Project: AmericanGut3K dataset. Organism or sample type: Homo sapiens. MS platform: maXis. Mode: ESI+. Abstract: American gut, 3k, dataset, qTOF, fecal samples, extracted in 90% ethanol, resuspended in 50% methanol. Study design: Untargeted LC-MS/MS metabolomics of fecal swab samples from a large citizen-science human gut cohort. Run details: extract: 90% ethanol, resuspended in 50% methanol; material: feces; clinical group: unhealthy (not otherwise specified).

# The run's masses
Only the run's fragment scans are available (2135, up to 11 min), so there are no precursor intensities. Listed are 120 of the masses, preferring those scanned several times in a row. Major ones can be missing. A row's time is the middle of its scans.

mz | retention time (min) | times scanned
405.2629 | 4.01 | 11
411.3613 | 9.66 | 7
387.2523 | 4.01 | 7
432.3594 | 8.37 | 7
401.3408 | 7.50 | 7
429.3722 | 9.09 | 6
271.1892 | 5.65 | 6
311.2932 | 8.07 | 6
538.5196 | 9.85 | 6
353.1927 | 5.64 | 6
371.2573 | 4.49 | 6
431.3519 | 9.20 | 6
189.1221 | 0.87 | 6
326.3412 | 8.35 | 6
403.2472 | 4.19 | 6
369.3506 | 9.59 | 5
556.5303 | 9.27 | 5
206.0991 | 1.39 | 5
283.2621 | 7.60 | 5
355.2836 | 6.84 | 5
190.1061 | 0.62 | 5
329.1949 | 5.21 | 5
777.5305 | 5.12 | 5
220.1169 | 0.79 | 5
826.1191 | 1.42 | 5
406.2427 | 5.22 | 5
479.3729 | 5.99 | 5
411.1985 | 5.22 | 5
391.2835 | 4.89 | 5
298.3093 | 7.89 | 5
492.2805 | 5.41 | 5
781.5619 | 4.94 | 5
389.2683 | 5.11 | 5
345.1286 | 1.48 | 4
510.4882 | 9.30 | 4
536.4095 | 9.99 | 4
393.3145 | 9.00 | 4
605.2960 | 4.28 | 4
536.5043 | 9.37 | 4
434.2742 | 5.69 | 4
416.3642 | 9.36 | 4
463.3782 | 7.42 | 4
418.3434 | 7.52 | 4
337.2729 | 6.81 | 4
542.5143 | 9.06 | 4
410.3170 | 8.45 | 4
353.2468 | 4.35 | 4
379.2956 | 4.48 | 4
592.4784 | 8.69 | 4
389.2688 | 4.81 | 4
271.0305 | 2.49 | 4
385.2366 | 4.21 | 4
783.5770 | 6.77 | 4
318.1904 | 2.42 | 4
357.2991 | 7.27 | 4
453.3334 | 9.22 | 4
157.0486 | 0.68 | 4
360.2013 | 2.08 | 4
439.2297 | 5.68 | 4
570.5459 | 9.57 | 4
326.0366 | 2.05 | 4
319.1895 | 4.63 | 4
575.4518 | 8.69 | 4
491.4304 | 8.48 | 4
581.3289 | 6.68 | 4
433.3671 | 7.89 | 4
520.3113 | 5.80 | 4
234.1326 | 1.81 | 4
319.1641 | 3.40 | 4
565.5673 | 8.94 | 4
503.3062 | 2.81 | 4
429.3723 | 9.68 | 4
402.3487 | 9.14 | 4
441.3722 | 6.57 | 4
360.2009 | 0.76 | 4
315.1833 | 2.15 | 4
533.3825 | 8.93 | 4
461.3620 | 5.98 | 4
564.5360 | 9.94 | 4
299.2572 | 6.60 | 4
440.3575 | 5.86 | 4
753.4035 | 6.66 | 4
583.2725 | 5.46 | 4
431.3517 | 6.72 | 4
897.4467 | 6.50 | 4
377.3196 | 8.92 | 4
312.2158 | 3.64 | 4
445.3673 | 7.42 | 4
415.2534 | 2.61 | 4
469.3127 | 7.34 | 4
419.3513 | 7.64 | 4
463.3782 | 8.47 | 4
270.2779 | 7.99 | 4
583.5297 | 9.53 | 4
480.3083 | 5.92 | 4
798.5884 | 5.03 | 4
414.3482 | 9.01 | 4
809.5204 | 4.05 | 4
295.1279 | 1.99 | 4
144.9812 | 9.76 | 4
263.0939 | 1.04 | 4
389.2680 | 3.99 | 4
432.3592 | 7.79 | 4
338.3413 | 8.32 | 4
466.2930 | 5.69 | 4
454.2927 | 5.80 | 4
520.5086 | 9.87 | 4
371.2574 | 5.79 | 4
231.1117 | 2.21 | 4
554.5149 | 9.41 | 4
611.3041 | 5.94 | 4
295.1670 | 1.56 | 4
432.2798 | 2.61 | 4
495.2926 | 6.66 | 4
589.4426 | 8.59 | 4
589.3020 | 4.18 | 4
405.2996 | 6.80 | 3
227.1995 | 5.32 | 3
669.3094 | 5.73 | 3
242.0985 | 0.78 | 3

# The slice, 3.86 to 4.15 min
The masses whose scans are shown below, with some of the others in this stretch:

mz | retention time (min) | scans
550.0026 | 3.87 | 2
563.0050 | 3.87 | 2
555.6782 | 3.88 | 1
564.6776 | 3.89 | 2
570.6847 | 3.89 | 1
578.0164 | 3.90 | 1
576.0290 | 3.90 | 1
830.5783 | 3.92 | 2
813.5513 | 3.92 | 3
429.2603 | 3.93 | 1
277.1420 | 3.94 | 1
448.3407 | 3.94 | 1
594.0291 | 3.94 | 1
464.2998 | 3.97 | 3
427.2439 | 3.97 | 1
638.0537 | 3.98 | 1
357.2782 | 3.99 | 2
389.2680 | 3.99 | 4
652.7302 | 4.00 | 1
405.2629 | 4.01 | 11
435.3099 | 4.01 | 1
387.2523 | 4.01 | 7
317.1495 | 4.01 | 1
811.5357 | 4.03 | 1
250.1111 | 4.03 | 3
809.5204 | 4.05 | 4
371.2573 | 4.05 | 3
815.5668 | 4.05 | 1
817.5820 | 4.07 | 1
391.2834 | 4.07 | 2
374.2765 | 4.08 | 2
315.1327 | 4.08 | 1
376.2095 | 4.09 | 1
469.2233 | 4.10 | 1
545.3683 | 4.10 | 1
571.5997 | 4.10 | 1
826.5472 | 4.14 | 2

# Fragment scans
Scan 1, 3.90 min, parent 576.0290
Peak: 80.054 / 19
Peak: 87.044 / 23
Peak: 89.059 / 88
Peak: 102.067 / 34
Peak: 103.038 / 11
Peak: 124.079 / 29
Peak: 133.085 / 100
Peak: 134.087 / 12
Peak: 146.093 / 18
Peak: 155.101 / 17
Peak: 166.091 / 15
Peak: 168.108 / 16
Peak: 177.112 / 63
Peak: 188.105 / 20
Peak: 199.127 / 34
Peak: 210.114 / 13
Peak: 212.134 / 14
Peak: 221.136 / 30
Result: Fragments with one fitting formula: 103.038 C4H7O3+, 89.059 C4H9O2+, 87.044 C4H7O2+. Commonly read as 89.059 (polyethylene glycol unit), though other structures fit.

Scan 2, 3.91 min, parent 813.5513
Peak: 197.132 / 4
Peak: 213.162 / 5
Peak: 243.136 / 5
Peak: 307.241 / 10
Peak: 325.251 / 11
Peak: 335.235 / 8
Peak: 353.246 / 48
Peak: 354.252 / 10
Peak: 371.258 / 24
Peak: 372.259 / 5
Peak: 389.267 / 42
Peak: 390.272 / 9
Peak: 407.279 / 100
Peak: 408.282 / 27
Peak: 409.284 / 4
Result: Ion formula C48H77O10+; adduct and structure open. Estimated probability 1.00. Class: Steroids and steroid derivatives.
Peak formulas, by exact mass:
  197.132 = C15H17+
  213.162 = C16H21+
  243.136 = C16H19O2+
  307.241 = C23H31+
  325.251 = C23H33O+
  335.235 = C24H31O+
  353.246 = C24H33O2+
  371.258 = C24H35O3+
  389.267 = C24H37O4+
  407.279 = C24H39O5+

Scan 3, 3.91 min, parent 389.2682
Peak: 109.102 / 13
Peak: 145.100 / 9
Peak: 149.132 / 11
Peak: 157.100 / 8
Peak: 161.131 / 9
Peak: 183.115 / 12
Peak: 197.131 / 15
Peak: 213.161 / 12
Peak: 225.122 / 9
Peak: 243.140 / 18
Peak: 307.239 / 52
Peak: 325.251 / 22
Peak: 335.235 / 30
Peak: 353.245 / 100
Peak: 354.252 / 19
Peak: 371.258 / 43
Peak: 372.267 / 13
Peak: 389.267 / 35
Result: Ion formula C24H37O4+; adduct and structure open. Estimated probability 1.00. Class: Steroids and steroid derivatives. May be an in-source fragment.
Peak formulas, by exact mass:
  109.102 = C8H13+
  145.100 = C11H13+
  149.132 = C11H17+
  157.100 = C12H13+
  161.131 = C12H17+
  183.115 = C14H15+
  197.131 = C15H17+
  213.161 = C16H21+
  307.239 = C23H31+
  325.251 = C23H33O+
  335.235 = C24H31O+
  353.245 = C24H33O2+
  371.258 = C24H35O3+
  389.267 = precursor

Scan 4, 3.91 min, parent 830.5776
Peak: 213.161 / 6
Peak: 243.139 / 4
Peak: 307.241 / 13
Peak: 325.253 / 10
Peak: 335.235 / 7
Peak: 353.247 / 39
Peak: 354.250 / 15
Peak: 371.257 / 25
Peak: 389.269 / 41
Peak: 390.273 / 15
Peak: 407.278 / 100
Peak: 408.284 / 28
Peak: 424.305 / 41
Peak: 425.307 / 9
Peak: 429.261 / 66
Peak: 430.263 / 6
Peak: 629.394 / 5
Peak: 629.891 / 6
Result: Tentatively 3-alpha-7-beta-12-keto, CC(CCC(=O)O)C1CCC2C3C(O)CC4CC(O)CCC4(C)C3CC(=O)C12C (C24H38O5, [2M+NH4]+). Estimated probability 0.53. Class: Steroids and steroid derivatives. Another ion of the same compound would help confirm this.
Peak formulas, by exact mass:
  213.161 = C16H21+
  307.241 = C23H31+
  325.253 = C23H33O+
  335.235 = C24H31O+
  353.247 = C24H33O2+
  371.257 = C24H35O3+
  389.269 = C24H37O4+
  407.278 = C24H39O5+
  424.305 = C24H42NO5+
  429.261 = C26H37O5+

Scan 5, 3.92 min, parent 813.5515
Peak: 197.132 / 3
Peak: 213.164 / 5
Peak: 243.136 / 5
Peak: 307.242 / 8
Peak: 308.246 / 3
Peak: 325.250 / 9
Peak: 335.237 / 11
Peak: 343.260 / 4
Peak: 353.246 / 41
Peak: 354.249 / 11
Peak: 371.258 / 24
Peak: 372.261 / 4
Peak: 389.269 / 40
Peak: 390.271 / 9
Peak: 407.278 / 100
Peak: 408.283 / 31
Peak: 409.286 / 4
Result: Elutes with scan 4, and together they fit one molecule, C24H38O5, as [2M+NH4]+ there and [2M+H]+ here. So this ion is probably C48H77O10+.
Peak formulas, by exact mass:
  213.164 = C16H21+
  243.136 = C16H19O2+
  307.242 = C23H31+
  325.250 = C23H33O+
  335.237 = C24H31O+
  353.246 = C24H33O2+
  371.258 = C24H35O3+
  389.269 = C24H37O4+
  407.278 = C24H39O5+

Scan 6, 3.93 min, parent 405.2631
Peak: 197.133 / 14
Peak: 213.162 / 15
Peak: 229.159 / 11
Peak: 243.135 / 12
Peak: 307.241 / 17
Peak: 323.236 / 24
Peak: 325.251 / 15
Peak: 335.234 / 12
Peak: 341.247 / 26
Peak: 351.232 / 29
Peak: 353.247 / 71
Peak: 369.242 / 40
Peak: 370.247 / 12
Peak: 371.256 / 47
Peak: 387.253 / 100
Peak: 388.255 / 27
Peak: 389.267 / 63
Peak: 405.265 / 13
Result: Ion formula C24H37O5+; adduct and structure open. Estimated probability 1.00. Class: Steroids and steroid derivatives.
Peak formulas, by exact mass:
  213.162 = C16H21+
  229.159 = C16H21O+
  243.135 = C16H19O2+
  307.241 = C23H31+
  323.236 = C23H31O+
  325.251 = C23H33O+
  341.247 = C23H33O2+
  351.232 = C24H31O2+
  369.242 = C24H33O3+
  387.253 = C24H35O4+
  405.265 = precursor

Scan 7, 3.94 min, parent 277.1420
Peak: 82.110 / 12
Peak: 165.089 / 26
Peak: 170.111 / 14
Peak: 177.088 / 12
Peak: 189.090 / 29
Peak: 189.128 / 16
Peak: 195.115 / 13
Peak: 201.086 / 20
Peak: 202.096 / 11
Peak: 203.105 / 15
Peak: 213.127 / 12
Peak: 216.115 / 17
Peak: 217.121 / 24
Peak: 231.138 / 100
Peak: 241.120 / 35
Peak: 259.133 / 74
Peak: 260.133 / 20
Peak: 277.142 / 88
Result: Ion formula C16H21O4+; adduct and structure open. Estimated probability 0.97.
Ranked candidates:
  Cc1c(C)c(O)c(C=CC2(C)CCC(=O)O2)c(C)c1O as [M+H]+ (9%)
  Tocopheronic acid, CC1=C(C)C(=O)C(CCC(C)(O)CCC(=O)O)=C(C)C1=O as [M+H-H2O]+ (7%)
  CC1=C2CC3(C)C(=CC(O)C(O)C3C)C(C)=C2OC1=O as [M+H]+ (5%)
  none of these (79%)
Peak formulas, by exact mass:
  165.089 = C10H13O2+
  189.090 = C12H13O2+
  195.115 = C15H15+
  203.105 = C13H15O2+
  213.127 = C15H17O+
  217.121 = C14H17O2+
  231.138 = C15H19O2+
  241.120 = C16H17O2+
  259.133 = C16H19O3+
  277.142 = precursor

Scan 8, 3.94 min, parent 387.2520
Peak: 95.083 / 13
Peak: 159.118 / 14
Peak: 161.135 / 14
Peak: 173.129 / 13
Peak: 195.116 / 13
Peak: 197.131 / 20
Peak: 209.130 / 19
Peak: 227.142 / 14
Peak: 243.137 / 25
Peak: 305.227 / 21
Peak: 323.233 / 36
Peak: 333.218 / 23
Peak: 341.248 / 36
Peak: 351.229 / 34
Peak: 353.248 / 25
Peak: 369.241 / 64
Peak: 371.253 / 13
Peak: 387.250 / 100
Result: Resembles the [M+H-H2O]+ spectrum of 3-alpha-7-beta-12-keto (CC(CCC(=O)O)C1CCC2C3C(O)CC4CC(O)CCC4(C)C3CC(=O)C12C, m/z 389.2686); the precursor differs by -H2. Ion formula C24H35O4+. Treat the relationship as a lead only.
Peak formulas, by exact mass:
  195.116 = C15H15+
  197.131 = C15H17+
  209.130 = C16H17+
  227.142 = C16H19O+
  243.137 = C16H19O2+
  305.227 = C23H29+
  323.233 = C23H31O+
  333.218 = C24H29O+
  341.248 = C23H33O2+
  351.229 = C24H31O2+
  369.241 = C24H33O3+
  387.250 = precursor

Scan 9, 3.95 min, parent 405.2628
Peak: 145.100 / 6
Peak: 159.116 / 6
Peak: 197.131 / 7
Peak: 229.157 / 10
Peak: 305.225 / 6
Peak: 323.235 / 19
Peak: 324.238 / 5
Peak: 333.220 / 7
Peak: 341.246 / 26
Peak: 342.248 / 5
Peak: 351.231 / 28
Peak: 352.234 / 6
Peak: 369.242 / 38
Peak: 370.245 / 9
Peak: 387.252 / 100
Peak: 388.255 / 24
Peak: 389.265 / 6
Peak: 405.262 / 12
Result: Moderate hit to 3a-7,12-diketo-cholanic-acid, CC(CCC(=O)O)C1CCC2C3C(=O)CC4CC(O)CCC4(C)C3CC(=O)C12C; C24H36O5 as [M+H]+. The formula is firmer than the structure. Could also be CC(CCC(=O)O)C1CCC2C3C(=O)C(=O)C4CC(O)CCC4(C)C3CCC12C. Compound class: Lipids and lipid-like molecules / Steroids and steroid derivatives.
Peak formulas, by exact mass:
  197.131 = C15H17+
  305.225 = C23H29+
  323.235 = C23H31O+
  333.220 = C24H29O+
  341.246 = C23H33O2+
  351.231 = C24H31O2+
  369.242 = C24H33O3+
  387.252 = C24H35O4+
  405.262 = precursor

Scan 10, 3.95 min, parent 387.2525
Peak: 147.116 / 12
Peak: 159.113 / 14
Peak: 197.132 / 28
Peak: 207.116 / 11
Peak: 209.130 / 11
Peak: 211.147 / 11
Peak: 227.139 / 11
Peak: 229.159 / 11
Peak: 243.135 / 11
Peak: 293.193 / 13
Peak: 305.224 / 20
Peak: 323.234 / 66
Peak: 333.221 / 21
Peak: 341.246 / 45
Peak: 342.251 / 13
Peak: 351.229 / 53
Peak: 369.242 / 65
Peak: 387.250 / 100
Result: Comes out with scan 9, and together they fit one molecule, C24H36O5, as [M+H]+ there and [M+H-H2O]+ here. So this ion is probably C24H35O4+.
Peak formulas, by exact mass:
  147.116 = C11H15+
  197.132 = C15H17+
  209.130 = C16H17+
  211.147 = C16H19+
  229.159 = C16H21O+
  243.135 = C16H19O2+
  305.224 = C23H29+
  323.234 = C23H31O+
  333.221 = C24H29O+
  341.246 = C23H33O2+
  351.229 = C24H31O2+
  369.242 = C24H33O3+
  387.250 = precursor

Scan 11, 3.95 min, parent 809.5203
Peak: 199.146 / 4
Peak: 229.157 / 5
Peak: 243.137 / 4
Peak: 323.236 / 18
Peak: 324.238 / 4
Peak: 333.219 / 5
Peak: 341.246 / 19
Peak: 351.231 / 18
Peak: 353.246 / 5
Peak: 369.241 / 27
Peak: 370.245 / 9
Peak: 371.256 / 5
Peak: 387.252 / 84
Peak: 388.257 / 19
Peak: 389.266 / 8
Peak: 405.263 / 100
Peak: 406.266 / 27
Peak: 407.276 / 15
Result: Elutes with scan 9, and together they fit one molecule, C24H36O5, as [M+H]+ there and [2M+H]+ here. That would make the ion C48H73O10+.
Peak formulas, by exact mass:
  199.146 = C15H19+
  229.157 = C16H21O+
  243.137 = C16H19O2+
  323.236 = C23H31O+
  333.219 = C24H29O+
  341.246 = C23H33O2+
  351.231 = C24H31O2+
  353.246 = C24H33O2+
  369.241 = C24H33O3+
  371.256 = C24H35O3+
  387.252 = C24H35O4+
  389.266 = C24H37O4+
  405.263 = C24H37O5+
  407.276 = C24H39O5+

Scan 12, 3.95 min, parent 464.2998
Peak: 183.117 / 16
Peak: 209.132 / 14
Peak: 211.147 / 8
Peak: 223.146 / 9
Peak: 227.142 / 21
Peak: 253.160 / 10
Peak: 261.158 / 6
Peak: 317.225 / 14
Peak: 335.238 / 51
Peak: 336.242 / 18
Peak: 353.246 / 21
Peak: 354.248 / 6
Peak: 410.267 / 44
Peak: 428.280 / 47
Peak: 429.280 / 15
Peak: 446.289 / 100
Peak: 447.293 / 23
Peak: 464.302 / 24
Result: Ion C26H42NO6+, likely [M+H]+ of C26H41NO6; structure open. Estimated probability 0.94. Class: Steroids and steroid derivatives.
Ranked candidates for C26H41NO6 [M+H]+:
  7-oxo-glycodeoxycholate, CC(CCC(=O)NCC(=O)O)C1CCC2C3C(=O)CC4CC(O)CCC4(C)C3CC(O)C12C (44%)
  none of these (56%)
Peak formulas, by exact mass:
  183.117 = C14H15+
  209.132 = C16H17+
  211.147 = C16H19+
  223.146 = C17H19+
  227.142 = C16H19O+
  317.225 = C24H29+
  335.238 = C24H31O+
  353.246 = C24H33O2+
  410.267 = C26H36NO3+
  428.280 = C26H38NO4+
  446.289 = C26H40NO5+
  464.302 = precursor

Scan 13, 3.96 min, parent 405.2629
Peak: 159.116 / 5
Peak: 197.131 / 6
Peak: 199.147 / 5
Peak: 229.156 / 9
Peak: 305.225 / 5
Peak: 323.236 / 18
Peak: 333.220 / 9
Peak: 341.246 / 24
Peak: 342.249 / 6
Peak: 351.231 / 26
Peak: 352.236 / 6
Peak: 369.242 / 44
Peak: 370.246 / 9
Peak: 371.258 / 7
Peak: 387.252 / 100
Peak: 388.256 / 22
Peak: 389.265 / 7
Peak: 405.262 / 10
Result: Tentative: 3a-7,12-diketo-cholanic-acid (C24H36O5, [M+H]+), CC(CCC(=O)O)C1CCC2C3C(=O)CC4CC(O)CCC4(C)C3CC(=O)C12C, or a close isomer. The isomer CC(CCC(=O)O)C1CCC2C3C(=O)C(=O)C4CC(O)CCC4(C)C3CCC12C fits about as well. Belongs to Lipids and lipid-like molecules > Steroids and steroid derivatives.
Peak formulas, by exact mass:
  197.131 = C15H17+
  199.147 = C15H19+
  305.225 = C23H29+
  323.236 = C23H31O+
  333.220 = C24H29O+
  341.246 = C23H33O2+
  351.231 = C24H31O2+
  369.242 = C24H33O3+
  387.252 = C24H35O4+
  405.262 = precursor

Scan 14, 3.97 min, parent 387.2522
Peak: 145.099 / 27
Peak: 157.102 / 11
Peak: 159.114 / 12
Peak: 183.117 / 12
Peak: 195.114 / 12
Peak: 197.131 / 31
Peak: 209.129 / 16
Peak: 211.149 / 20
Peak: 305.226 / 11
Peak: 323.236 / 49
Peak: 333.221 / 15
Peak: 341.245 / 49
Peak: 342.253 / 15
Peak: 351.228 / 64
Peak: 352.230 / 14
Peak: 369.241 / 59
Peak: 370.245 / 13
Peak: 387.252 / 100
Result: Appears at about the same time as scan 9, and the two masses fit one molecule, C24H36O5, as [M+H]+ there and [M+H-H2O]+ here. So this ion is probably C24H35O4+.
Peak formulas, by exact mass:
  145.099 = C11H13+
  157.102 = C12H13+
  183.117 = C14H15+
  197.131 = C15H17+
  211.149 = C16H19+
  305.226 = C23H29+
  323.236 = C23H31O+
  333.221 = C24H29O+
  341.245 = C23H33O2+
  351.228 = C24H31O2+
  369.241 = C24H33O3+
  387.252 = precursor

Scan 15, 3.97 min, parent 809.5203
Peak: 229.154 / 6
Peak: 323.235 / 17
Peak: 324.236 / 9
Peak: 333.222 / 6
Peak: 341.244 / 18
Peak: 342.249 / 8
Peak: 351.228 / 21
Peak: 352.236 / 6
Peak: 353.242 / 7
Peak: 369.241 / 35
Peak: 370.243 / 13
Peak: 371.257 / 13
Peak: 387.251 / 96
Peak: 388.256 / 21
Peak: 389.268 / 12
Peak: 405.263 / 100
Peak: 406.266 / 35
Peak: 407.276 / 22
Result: Elutes with scan 9, and together they fit one molecule, C24H36O5, as [M+H]+ there and [2M+H]+ here. So this ion is probably C48H73O10+.
Peak formulas, by exact mass:
  323.235 = C23H31O+
  333.222 = C24H29O+
  341.244 = C23H33O2+
  351.228 = C24H31O2+
  369.241 = C24H33O3+
  371.257 = C24H35O3+
  387.251 = C24H35O4+
  389.268 = C24H37O4+
  405.263 = C24H37O5+
  407.276 = C24H39O5+

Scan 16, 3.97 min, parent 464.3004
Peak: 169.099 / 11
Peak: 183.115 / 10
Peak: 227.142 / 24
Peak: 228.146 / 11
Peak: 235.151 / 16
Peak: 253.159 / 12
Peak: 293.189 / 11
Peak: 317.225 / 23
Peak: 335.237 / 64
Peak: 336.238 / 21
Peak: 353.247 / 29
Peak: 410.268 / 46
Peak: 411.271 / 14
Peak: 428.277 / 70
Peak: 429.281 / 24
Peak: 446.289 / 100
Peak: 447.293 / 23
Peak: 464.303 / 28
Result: Ion formula C26H42NO6+; adduct and structure open. Estimated probability 1.00. Class: Steroids and steroid derivatives.
Peak formulas, by exact mass:
  169.099 = C13H13+
  183.115 = C14H15+
  227.142 = C16H19O+
  235.151 = C11H23O5+
  253.159 = C18H21O+
  317.225 = C24H29+
  335.237 = C24H31O+
  353.247 = C24H33O2+
  410.268 = C26H36NO3+
  428.277 = C26H38NO4+
  446.289 = C26H40NO5+
  464.303 = precursor

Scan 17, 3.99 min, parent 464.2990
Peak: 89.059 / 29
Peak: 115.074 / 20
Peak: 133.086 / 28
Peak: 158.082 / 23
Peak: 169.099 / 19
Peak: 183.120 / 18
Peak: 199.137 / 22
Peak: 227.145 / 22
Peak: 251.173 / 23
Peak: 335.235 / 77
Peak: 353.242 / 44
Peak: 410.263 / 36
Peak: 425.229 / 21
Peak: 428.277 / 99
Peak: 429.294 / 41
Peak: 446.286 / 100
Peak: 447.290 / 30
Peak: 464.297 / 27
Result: Ion formula C26H42NO6+; adduct and structure open. Estimated probability 0.92. Class: Steroids and steroid derivatives.
Ranked candidates for C26H41NO6 [M+H]+:
  7-oxo-glycodeoxycholate, CC(CCC(=O)NCC(=O)O)C1CCC2C3C(=O)CC4CC(O)CCC4(C)C3CC(O)C12C (39%)
  none of these (61%)
Peak formulas, by exact mass:
  115.074 = C6H11O2+
  335.235 = C24H31O+
  353.242 = C24H33O2+
  428.277 = C26H38NO4+
  446.286 = C26H40NO5+
  464.297 = precursor

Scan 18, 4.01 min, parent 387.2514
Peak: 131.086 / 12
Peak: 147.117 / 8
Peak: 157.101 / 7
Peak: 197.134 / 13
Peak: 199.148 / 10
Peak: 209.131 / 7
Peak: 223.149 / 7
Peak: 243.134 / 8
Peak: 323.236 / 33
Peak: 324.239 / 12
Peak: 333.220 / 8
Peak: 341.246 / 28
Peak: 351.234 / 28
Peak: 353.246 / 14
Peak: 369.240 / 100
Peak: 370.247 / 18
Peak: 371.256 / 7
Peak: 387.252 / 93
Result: Elutes with scan 9, and the two masses fit one molecule, C24H36O5, as [M+H]+ there and [M+H-H2O]+ here. That would make the ion C24H35O4+.
Peak formulas, by exact mass:
  147.117 = C11H15+
  157.101 = C12H13+
  199.148 = C15H19+
  209.131 = C16H17+
  323.236 = C23H31O+
  333.220 = C24H29O+
  341.246 = C23H33O2+
  369.240 = C24H33O3+
  387.252 = precursor

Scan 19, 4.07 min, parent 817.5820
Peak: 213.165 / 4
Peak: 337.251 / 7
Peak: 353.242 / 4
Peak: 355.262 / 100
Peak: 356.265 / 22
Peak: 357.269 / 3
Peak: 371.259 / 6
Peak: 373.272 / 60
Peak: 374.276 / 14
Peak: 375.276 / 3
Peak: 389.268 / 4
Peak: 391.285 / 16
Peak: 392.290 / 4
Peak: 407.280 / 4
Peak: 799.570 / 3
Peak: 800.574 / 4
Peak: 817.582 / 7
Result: Ion formula C48H81O10+; adduct and structure open. Estimated probability 1.00. Class: Steroids and steroid derivatives.
Peak formulas, by exact mass:
  337.251 = C24H33O+
  355.262 = C24H35O2+
  371.259 = C24H35O3+
  373.272 = C24H37O3+
  389.268 = C24H37O4+
  391.285 = C24H39O4+
  407.280 = C24H39O5+
  817.582 = precursor

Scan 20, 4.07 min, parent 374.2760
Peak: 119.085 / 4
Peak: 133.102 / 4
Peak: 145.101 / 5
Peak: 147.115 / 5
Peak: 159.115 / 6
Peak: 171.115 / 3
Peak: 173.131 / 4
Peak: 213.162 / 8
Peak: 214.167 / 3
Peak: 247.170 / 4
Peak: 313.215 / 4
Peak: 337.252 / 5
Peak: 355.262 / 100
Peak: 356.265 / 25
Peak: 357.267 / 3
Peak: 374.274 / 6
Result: Formula candidates: C22H36N3O2+, score 0.60. Top candidate: [M+H]+ of C22H35N3O2. Under C22H36N3O2+: assigned product ions: 213.162 C16H21+, 159.115 C12H15+, 147.115 C11H15+, 145.101 C11H13+.

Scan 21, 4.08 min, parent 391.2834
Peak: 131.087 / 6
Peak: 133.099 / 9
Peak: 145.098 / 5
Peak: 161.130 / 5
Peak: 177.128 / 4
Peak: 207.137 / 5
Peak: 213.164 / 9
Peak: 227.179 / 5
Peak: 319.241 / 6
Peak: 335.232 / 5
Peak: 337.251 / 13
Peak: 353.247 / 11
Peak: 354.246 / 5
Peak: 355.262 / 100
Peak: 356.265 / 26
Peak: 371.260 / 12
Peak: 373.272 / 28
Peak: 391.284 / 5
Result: Ion formula C24H39O4+; adduct and structure open. Estimated probability 1.00. Class: Steroids and steroid derivatives.
Peak formulas, by exact mass:
  133.099 = C10H13+
  161.130 = C12H17+
  207.137 = C13H19O2+
  213.164 = C16H21+
  227.179 = C17H23+
  319.241 = C24H31+
  337.251 = C24H33O+
  355.262 = C24H35O2+
  373.272 = C24H37O3+
  391.284 = precursor

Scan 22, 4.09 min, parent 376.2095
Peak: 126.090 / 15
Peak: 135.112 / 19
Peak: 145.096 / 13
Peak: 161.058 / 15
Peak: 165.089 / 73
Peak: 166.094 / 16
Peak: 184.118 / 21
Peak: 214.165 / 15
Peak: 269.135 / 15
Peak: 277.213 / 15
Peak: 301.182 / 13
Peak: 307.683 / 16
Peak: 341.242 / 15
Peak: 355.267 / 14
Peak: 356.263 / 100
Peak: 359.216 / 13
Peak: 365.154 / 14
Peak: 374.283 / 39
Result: Fragments with one fitting formula: 145.096 C6H13N2O2+.

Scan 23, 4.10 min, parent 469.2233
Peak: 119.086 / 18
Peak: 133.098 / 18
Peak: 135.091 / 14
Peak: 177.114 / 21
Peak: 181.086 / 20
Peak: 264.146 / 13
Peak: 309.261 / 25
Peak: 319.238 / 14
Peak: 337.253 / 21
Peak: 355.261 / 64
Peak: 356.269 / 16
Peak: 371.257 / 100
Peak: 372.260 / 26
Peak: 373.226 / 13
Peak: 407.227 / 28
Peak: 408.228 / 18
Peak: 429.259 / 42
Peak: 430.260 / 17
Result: Fragments with one fitting formula: 119.086 C9H11+.

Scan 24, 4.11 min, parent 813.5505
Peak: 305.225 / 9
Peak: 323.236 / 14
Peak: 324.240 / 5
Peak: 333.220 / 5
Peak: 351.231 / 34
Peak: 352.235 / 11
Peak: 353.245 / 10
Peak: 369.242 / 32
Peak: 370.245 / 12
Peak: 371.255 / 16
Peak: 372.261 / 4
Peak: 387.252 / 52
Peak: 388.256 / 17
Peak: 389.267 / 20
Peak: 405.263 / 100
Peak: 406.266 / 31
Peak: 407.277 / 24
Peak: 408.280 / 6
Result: This mass peaks at the same time as that of scan 4, and together they fit one molecule, C24H38O5, as [2M+NH4]+ there and [2M+H]+ here. That would make the ion C48H77O10+.
Peak formulas, by exact mass:
  305.225 = C23H29+
  323.236 = C23H31O+
  333.220 = C24H29O+
  351.231 = C24H31O2+
  353.245 = C24H33O2+
  369.242 = C24H33O3+
  371.255 = C24H35O3+
  387.252 = C24H35O4+
  389.267 = C24H37O4+
  405.263 = C24H37O5+
  407.277 = C24H39O5+

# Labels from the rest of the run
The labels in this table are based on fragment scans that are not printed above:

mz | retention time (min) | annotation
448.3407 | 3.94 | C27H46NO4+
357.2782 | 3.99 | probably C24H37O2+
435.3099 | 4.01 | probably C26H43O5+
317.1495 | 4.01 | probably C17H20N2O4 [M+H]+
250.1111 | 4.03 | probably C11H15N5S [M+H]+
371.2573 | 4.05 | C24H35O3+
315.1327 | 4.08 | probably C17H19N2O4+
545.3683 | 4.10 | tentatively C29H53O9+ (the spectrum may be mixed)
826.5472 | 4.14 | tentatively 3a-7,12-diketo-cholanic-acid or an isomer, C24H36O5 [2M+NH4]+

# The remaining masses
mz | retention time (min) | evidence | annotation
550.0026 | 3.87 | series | likely a PEG-type polymer or detergent, one of a series 44.026 Da apart in neutral mass
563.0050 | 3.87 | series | likely a PEG-type polymer or detergent, one of a series 44.026 Da apart in neutral mass
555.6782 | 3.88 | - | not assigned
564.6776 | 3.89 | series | likely a PEG-type polymer or detergent, one of a series 44.026 Da apart in neutral mass
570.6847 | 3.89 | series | likely a PEG-type polymer or detergent, one of a series 44.026 Da apart in neutral mass
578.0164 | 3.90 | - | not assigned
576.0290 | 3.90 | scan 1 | not assigned
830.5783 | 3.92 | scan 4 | tentatively 3-alpha-7-beta-12-keto, C24H38O5 [2M+NH4]+
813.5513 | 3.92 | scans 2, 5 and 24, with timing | probably [2M+H]+ of the molecule that gives 830.5783 (tentatively 3-alpha-7-beta-12-keto)
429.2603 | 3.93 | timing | probably [M+Na]+ of the molecule that gives 830.5783 (tentatively 3-alpha-7-beta-12-keto)
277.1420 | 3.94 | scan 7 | C16H21O4+
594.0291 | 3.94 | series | likely a PEG-type polymer or detergent, one of a series 44.026 Da apart in neutral mass
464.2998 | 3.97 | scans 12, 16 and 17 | probably C26H41NO6 [M+H]+
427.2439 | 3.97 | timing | probably [M+Na]+ of the molecule that gives 405.2629 (tentatively 3a-7,12-diketo-cholanic-acid or an isomer)
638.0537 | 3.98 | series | likely a PEG-type polymer or detergent, one of a series 44.026 Da apart in neutral mass
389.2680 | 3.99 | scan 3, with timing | probably [M+H-H2O]+ of the molecule that gives 830.5783 (tentatively 3-alpha-7-beta-12-keto)
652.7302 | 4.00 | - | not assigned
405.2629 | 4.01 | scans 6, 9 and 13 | tentatively 3a-7,12-diketo-cholanic-acid or an isomer, C24H36O5 [M+H]+
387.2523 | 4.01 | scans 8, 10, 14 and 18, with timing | probably [M+H-H2O]+ of the molecule that gives 405.2629 (tentatively 3a-7,12-diketo-cholanic-acid or an isomer)
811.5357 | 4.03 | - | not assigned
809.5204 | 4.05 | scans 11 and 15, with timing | probably [2M+H]+ of the molecule that gives 405.2629 (tentatively 3a-7,12-diketo-cholanic-acid or an isomer)
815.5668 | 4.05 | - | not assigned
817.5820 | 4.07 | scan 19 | C48H81O10+
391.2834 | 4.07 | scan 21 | C24H39O4+
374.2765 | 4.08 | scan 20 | not assigned
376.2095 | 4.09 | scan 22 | not assigned
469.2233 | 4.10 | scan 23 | not assigned
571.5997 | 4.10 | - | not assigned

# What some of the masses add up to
- At 3.92 min, 4 masses probably come from one molecule, tentatively 3-alpha-7-beta-12-keto (C24H38O5): 830.5783 [2M+NH4]+, 429.2603 [M+Na]+, 389.2680 [M+H-H2O]+ and 813.5513 [2M+H]+.
- At 4.01 min, 4 masses probably come from one molecule, tentatively 3a-7,12-diketo-cholanic-acid or an isomer (C24H36O5): 405.2629 [M+H]+, 427.2439 [M+Na]+, 387.2523 [M+H-H2O]+ and 809.5204 [2M+H]+.